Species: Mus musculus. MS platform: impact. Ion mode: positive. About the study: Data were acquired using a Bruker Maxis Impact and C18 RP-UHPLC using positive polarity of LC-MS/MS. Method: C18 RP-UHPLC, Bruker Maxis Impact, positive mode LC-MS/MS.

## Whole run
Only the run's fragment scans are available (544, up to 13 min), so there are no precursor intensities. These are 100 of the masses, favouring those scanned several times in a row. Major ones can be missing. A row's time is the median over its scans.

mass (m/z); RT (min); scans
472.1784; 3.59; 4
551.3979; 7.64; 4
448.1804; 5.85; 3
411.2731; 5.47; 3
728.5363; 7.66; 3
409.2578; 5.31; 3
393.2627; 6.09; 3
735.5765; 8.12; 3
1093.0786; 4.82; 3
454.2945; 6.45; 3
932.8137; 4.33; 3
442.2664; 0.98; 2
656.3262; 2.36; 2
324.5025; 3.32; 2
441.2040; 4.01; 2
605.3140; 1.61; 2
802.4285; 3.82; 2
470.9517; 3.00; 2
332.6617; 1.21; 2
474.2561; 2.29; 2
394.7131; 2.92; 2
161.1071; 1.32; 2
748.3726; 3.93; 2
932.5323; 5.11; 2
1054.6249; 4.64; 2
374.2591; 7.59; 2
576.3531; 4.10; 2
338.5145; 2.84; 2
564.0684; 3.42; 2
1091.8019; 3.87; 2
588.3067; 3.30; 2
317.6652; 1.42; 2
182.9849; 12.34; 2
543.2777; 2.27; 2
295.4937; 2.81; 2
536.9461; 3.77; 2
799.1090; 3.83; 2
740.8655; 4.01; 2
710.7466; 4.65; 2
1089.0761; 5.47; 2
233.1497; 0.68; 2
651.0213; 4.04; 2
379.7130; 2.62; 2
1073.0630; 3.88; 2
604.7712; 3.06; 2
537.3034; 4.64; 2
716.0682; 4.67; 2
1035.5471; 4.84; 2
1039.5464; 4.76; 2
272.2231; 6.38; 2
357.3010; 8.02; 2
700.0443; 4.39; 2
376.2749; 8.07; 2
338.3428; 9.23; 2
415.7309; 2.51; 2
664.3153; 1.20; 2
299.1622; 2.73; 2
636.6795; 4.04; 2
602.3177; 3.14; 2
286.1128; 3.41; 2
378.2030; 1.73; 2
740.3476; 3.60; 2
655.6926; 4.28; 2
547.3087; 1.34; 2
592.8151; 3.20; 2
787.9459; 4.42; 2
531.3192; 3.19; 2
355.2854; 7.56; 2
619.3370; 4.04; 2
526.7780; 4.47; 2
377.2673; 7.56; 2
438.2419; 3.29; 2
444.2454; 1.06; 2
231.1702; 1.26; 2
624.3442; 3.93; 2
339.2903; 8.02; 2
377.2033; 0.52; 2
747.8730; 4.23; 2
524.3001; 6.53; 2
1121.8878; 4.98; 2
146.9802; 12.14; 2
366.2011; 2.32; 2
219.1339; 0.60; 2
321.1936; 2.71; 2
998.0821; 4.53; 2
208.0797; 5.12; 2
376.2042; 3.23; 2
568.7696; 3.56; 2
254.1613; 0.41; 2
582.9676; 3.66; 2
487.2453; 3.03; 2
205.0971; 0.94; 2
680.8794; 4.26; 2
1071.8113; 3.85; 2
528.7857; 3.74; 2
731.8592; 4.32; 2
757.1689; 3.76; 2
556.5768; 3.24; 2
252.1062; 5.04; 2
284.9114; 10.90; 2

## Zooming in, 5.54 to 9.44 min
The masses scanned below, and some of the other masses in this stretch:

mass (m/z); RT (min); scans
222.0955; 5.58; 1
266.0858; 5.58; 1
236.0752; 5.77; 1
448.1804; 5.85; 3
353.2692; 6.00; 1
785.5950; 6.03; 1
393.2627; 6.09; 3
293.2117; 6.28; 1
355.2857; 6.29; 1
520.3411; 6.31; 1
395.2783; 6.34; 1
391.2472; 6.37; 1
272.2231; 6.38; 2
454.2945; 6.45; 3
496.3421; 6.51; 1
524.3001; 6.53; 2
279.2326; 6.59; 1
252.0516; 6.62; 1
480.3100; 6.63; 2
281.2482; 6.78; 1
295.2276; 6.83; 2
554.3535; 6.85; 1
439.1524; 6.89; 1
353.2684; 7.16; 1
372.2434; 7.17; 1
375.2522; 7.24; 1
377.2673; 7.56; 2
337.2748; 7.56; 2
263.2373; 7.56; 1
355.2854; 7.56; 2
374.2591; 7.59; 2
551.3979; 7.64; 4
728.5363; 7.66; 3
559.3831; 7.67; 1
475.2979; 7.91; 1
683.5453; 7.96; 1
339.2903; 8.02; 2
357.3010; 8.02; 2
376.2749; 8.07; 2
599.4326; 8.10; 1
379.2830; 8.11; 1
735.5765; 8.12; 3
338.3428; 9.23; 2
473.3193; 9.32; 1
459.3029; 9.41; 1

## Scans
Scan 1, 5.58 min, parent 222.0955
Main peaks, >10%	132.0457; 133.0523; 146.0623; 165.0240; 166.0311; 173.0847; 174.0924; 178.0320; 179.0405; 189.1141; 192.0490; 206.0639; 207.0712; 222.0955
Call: Tentative composition C12H16NOS+. Estimated probability 0.67.
Annotated peaks: 132.0457 C8H6NO+ loss of C4H10S; 133.0523 C8H7NO+•; 165.0240 C8H7NOS+•; 173.0847 C11H11NO+•; 174.0924 C11H12NO+ loss of CH4S; 178.0320 C9H8NOS+ loss of C3H8; 179.0405 C9H9NOS+•; 189.1141 C12H15NO+•; 192.0490 C10H10NOS+ loss of C2H6; 206.0639 C11H12NOS+ loss of CH4; 207.0712 C11H13NOS+•; 222.0955 C12H16NOS+ precursor

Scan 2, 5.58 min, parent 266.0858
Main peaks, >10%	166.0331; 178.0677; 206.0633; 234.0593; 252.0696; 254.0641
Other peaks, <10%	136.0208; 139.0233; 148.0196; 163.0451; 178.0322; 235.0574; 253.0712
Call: Likely formula C13H15NO3S ([M+H]+, ion C13H16NO3S+). Estimated probability 0.82.
Annotated peaks: 166.0331 C8H8NOS+ loss of C5H8O2; 178.0322 C9H8NOS+ loss of C4H8O2; 206.0633 C11H12NOS+ loss of C2H4O2; 234.0593 C12H12NO2S+ loss of CH4O; 252.0696 C12H14NO3S+ loss of CH2

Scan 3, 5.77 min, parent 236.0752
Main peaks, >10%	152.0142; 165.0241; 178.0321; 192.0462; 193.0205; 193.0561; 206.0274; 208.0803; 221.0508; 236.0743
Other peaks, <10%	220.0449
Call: Likely formula C12H13NO2S ([M+H]+, ion C12H14NO2S+). Estimated probability 0.88.
Annotated peaks: 165.0241 C8H7NOS+•; 178.0321 C9H8NOS+ loss of C3H6O; 193.0205 C9H7NO2S+•; 193.0561 C10H11NOS+•; 206.0274 C10H8NO2S+ loss of C2H6; 208.0803 C11H14NOS+ loss of CO; 221.0508 C11H11NO2S+•; 236.0743 C12H14NO2S+ precursor

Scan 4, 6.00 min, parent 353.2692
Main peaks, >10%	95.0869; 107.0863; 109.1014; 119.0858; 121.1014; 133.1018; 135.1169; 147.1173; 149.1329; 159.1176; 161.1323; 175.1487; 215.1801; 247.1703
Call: Likely formula C21H36O4 ([M+H]+, ion C21H37O4+). Estimated probability 0.80.
Annotated peaks: 107.0863 C8H11+; 109.1014 C8H13+; 119.0858 C9H11+; 121.1014 C9H13+; 133.1018 C10H13+; 135.1169 C10H15+; 147.1173 C11H15+; 149.1329 C11H17+; 159.1176 C12H15+; 161.1323 C12H17+ loss of C9H20O4; 175.1487 C13H19+ loss of C8H18O4

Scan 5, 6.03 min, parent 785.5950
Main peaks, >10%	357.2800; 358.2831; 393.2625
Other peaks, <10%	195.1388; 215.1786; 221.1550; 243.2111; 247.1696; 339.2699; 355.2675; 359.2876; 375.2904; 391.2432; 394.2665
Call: The ion is C48H81O8+. Estimated probability 1.00.
Annotated peaks: 339.2699 C24H35O+; 357.2800 C24H37O2+; 393.2625 C23H37O5+

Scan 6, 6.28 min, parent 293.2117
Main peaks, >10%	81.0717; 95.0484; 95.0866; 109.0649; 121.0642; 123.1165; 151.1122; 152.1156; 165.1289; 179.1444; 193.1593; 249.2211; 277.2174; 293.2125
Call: Likely formula C18H28O3 ([M+H]+, ion C18H29O3+). Estimated probability 0.76.
Annotated peaks: 95.0484 C6H7O+ loss of C12H22O2; 95.0866 C7H11+ loss of C11H18O3; 109.0649 C7H9O+ loss of C11H20O2; 121.0642 C8H9O+ loss of C10H20O2; 123.1165 C9H15+ loss of C9H14O3; 151.1122 C10H15O+ loss of C8H14O2; 179.1444 C12H19O+ loss of C6H10O2; 193.1593 C13H21O+ loss of C5H8O2; 249.2211 C17H29O+ loss of CO2; 293.2125 C18H29O3+ precursor

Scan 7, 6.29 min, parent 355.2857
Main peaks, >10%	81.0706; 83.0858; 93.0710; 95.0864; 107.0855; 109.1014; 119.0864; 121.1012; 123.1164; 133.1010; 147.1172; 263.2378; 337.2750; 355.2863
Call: Likely formula C21H38O4 ([M+H]+, ion C21H39O4+). Estimated probability 0.97. Likely class: Fatty Acyls.
Annotated peaks: 81.0706 C6H9+; 83.0858 C6H11+; 93.0710 C7H9+; 95.0864 C7H11+; 107.0855 C8H11+; 109.1014 C8H13+; 119.0864 C9H11+; 121.1012 C9H13+; 123.1164 C9H15+; 133.1010 C10H13+; 147.1172 C11H15+; 263.2378 C18H31O+ loss of C3H8O3; 337.2750 C21H37O3+ loss of H2O; 355.2863 C21H39O4+ precursor

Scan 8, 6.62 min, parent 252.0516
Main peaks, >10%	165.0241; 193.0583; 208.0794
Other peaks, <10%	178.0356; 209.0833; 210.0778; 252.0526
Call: Ranked ion formulas (unconfirmed): C12H14NOS2+, score 0.37. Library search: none.

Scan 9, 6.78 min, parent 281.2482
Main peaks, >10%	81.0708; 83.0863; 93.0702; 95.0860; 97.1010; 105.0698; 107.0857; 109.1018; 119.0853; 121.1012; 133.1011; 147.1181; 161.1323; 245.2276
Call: The ion is C18H33O2+. Estimated probability 1.00.
Annotated peaks: 81.0708 C6H9+; 83.0863 C6H11+ loss of C12H22O2; 93.0702 C7H9+ loss of C11H24O2; 95.0860 C7H11+ loss of C11H22O2; 97.1010 C7H13+ loss of C11H20O2; 105.0698 C8H9+; 107.0857 C8H11+ loss of C10H22O2; 109.1018 C8H13+ loss of C10H20O2; 119.0853 C9H11+; 121.1012 C9H13+ loss of C9H20O2; 133.1011 C10H13+; 147.1181 C11H15+; 245.2276 C18H29+ loss of 2 H2O

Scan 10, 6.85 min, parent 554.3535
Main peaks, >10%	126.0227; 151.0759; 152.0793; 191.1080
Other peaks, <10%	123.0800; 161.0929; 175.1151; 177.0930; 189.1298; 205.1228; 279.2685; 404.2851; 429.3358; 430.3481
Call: Likely formula C30H51NO6S ([M+H]+, ion C30H52NO6S+). Estimated probability 0.99.
Ranked candidates for C30H51NO6S [M+H]+: 21% Cc1c(O)cc2c(c1C)OC(C)(CCCC(C)CCCC(C)CCCC(C)C(=O)NCCS(=O)(=O)O)CC2 (in silico); 79% not listed
Annotated peaks: 126.0227 C2H8NO3S+; 151.0759 C9H11O2+; 175.1151 C9H19OS+; 191.1080 C12H15O2+; 205.1228 C13H17O2+; 404.2851 C21H42NO4S+ loss of C9H10O2; 429.3358 C28H45O3+ loss of C2H7NO3S

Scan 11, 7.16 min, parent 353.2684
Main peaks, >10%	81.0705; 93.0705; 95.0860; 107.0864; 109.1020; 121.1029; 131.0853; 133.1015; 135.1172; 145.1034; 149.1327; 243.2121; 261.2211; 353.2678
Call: Tentatively the lipid MG 18:3 (C21H36O4, [M+H]+). Estimated probability 0.51.
Annotated peaks: 81.0705 C6H9+; 93.0705 C7H9+; 95.0860 C7H11+; 107.0864 C8H11+; 109.1020 C8H13+; 131.0853 C10H11+; 133.1015 C10H13+; 135.1172 C10H15+; 149.1327 C11H17+; 243.2121 C18H27+; 261.2211 C18H29O+ loss of C3H8O3; 353.2678 C21H37O4+ precursor

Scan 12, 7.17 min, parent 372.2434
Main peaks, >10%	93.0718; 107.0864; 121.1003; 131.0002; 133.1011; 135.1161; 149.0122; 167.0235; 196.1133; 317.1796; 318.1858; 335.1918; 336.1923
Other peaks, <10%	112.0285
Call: Low-mass fragments fit 133.1011 C10H13+, 107.0864 C8H11+. No formula scored well. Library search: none.

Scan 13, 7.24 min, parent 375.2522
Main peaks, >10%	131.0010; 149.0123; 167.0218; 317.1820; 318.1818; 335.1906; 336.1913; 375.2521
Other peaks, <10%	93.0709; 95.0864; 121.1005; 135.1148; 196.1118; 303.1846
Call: Appears at about the same time as scan 11, and the two masses fit one molecule, C21H36O4, as [M+H]+ there and [M+Na]+ here. From this scan alone: Low-mass fragments fit 95.0864 C7H11+, 93.0709 C7H9+. No formula scored well. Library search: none.

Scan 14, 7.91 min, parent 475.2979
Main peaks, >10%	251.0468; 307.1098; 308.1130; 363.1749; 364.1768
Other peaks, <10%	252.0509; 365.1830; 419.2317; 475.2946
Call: Likely formula C28H43O4P ([M+H]+, ion C28H44O4P+). Estimated probability 0.90.
Annotated peaks: 251.0468 C12H12O4P+; 307.1098 C16H20O4P+ loss of C12H24; 363.1749 C20H28O4P+ loss of C8H16; 475.2946 C28H44O4P+ precursor

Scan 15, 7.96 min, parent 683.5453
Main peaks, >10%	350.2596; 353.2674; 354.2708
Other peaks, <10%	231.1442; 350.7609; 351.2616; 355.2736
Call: The ion is C38H76NaO8+. Estimated probability 0.99.

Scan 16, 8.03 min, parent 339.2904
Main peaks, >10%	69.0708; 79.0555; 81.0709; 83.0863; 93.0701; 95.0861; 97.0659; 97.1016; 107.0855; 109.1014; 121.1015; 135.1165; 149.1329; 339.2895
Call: The ion is C21H39O3+. Estimated probability 1.00.
Annotated peaks: 69.0708 C5H9+; 81.0709 C6H9+; 83.0863 C6H11+; 93.0701 C7H9+; 95.0861 C7H11+; 97.0659 C6H9O+; 97.1016 C7H13+; 107.0855 C8H11+; 109.1014 C8H13+; 121.1015 C9H13+; 135.1165 C10H15+; 149.1329 C11H17+ loss of C10H22O3; 339.2895 C21H39O3+ precursor

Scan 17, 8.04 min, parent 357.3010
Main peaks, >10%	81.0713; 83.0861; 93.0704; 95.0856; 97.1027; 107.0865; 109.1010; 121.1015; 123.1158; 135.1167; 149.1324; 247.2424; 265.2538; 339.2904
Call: [M+H]+ of MG 18:1, C21H40O4; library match, given at the level the spectrum supports.
Annotated peaks: 83.0861 C6H11+; 93.0704 C7H9+; 95.0856 C7H11+; 107.0865 C8H11+; 109.1010 C8H13+; 121.1015 C9H13+; 135.1167 C10H15+; 149.1324 C11H17+; 247.2424 C18H31+; 265.2538 C18H33O+ loss of C3H8O3; 339.2904 C21H39O3+ loss of H2O

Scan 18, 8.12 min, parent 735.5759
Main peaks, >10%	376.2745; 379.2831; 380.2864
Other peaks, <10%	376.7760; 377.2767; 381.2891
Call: The ion is C42H80NaO8+. Estimated probability 0.95.

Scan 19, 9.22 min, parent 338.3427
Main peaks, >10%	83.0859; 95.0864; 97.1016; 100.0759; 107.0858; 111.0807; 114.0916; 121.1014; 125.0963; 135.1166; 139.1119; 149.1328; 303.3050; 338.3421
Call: The ion is C22H44NO+. Estimated probability 1.00.
Annotated peaks: 83.0859 C6H11+; 95.0864 C7H11+; 97.1016 C7H13+; 100.0759 C5H10NO+; 107.0858 C8H11+; 111.0807 C7H11O+; 114.0916 C6H12NO+; 121.1014 C9H13+; 125.0963 C8H13O+; 135.1166 C10H15+; 139.1119 C9H15O+ loss of C13H29N; 149.1328 C11H17+; 303.3050 C22H39+ loss of H2O + NH3; 338.3421 C22H44NO+ precursor

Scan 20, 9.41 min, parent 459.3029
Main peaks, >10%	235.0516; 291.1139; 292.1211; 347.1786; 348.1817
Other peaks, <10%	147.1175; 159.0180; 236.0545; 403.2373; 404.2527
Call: Likely formula C28H43O3P ([M+H]+, ion C28H44O3P+). Estimated probability 0.91.
Ranked candidates for C28H43O3P [M+H]+: 49% bis(2,4-ditert-butylphenyl) hydrogen phosphite, CC(C)(C)c1ccc(OP(O)Oc2ccc(C(C)(C)C)cc2C(C)(C)C)c(C(C)(C)C)c1; 3% bis(3,5-ditert-butylphenyl) hydrogen phosphite, CC(C)(C)c1cc(OP(O)Oc2cc(C(C)(C)C)cc(C(C)(C)C)c2)cc(C(C)(C)C)c1; 3% bis(3,4-ditert-butylphenyl) hydrogen phosphite, CC(C)(C)c1ccc(OP(O)Oc2ccc(C(C)(C)C)c(C(C)(C)C)c2)cc1C(C)(C)C; 45% not listed
Annotated peaks: 147.1175 C11H15+; 235.0516 C12H12O3P+; 291.1139 C16H20O3P+ loss of C12H24; 347.1786 C20H28O3P+ loss of C8H16

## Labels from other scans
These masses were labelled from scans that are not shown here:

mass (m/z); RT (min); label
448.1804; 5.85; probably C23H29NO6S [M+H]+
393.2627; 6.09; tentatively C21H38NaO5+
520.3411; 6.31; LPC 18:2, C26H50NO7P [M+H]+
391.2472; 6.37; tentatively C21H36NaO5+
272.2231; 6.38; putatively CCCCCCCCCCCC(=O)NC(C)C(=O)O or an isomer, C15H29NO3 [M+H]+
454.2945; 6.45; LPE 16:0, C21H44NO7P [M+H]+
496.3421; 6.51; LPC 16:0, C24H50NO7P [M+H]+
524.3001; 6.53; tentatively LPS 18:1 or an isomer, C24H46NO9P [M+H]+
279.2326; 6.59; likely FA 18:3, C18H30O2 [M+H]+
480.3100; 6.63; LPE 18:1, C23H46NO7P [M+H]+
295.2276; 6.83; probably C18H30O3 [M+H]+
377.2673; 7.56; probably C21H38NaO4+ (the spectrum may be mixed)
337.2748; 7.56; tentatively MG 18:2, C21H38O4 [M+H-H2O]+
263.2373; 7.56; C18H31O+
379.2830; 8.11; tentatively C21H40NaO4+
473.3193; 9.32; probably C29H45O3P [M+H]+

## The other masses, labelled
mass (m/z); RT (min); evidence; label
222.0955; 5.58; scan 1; tentatively C12H16NOS+
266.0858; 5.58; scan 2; probably C13H15NO3S [M+H]+
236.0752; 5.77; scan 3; probably C12H13NO2S [M+H]+
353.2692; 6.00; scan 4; probably C21H36O4 [M+H]+
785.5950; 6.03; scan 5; C48H81O8+
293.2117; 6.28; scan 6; probably C18H28O3 [M+H]+
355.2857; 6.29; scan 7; probably C21H38O4 [M+H]+
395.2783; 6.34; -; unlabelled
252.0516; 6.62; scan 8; unlabelled
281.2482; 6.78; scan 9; C18H33O2+
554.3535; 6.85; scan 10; probably C30H51NO6S [M+H]+
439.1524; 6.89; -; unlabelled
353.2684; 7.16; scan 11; tentatively MG 18:3, C21H36O4 [M+H]+
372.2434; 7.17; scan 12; unlabelled
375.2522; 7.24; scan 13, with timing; probably [M+Na]+ of the molecule that gives 353.2684 (tentatively MG 18:3)
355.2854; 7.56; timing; probably [M+H]+ of the molecule that gives 337.2748 (tentatively MG 18:2)
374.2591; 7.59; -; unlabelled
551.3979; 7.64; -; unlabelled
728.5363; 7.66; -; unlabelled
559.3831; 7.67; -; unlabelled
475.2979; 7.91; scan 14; probably C28H43O4P [M+H]+
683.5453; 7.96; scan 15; C38H76NaO8+
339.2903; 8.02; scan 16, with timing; probably [M+H-H2O]+ of the molecule that gives 357.3010 (putatively MG 18:1)
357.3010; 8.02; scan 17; putatively MG 18:1, C21H40O4 [M+H]+
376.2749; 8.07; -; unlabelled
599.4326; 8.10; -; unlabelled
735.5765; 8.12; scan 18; C42H80NaO8+
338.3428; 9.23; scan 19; C22H44NO+
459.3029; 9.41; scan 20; probably C28H43O3P [M+H]+

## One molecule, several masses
- At 7.16 min, 2 masses probably come from one molecule, tentatively MG 18:3 (C21H36O4): 353.2684 [M+H]+ and 375.2522 [M+Na]+.
- At 7.56 min, 2 masses probably come from one molecule, tentatively MG 18:2 (C21H38O4): 337.2748 [M+H-H2O]+ and 355.2854 [M+H]+.
- At 8.02 min, 2 masses probably come from one molecule, putatively MG 18:1 (C21H40O4): 357.3010 [M+H]+ and 339.2903 [M+H-H2O]+.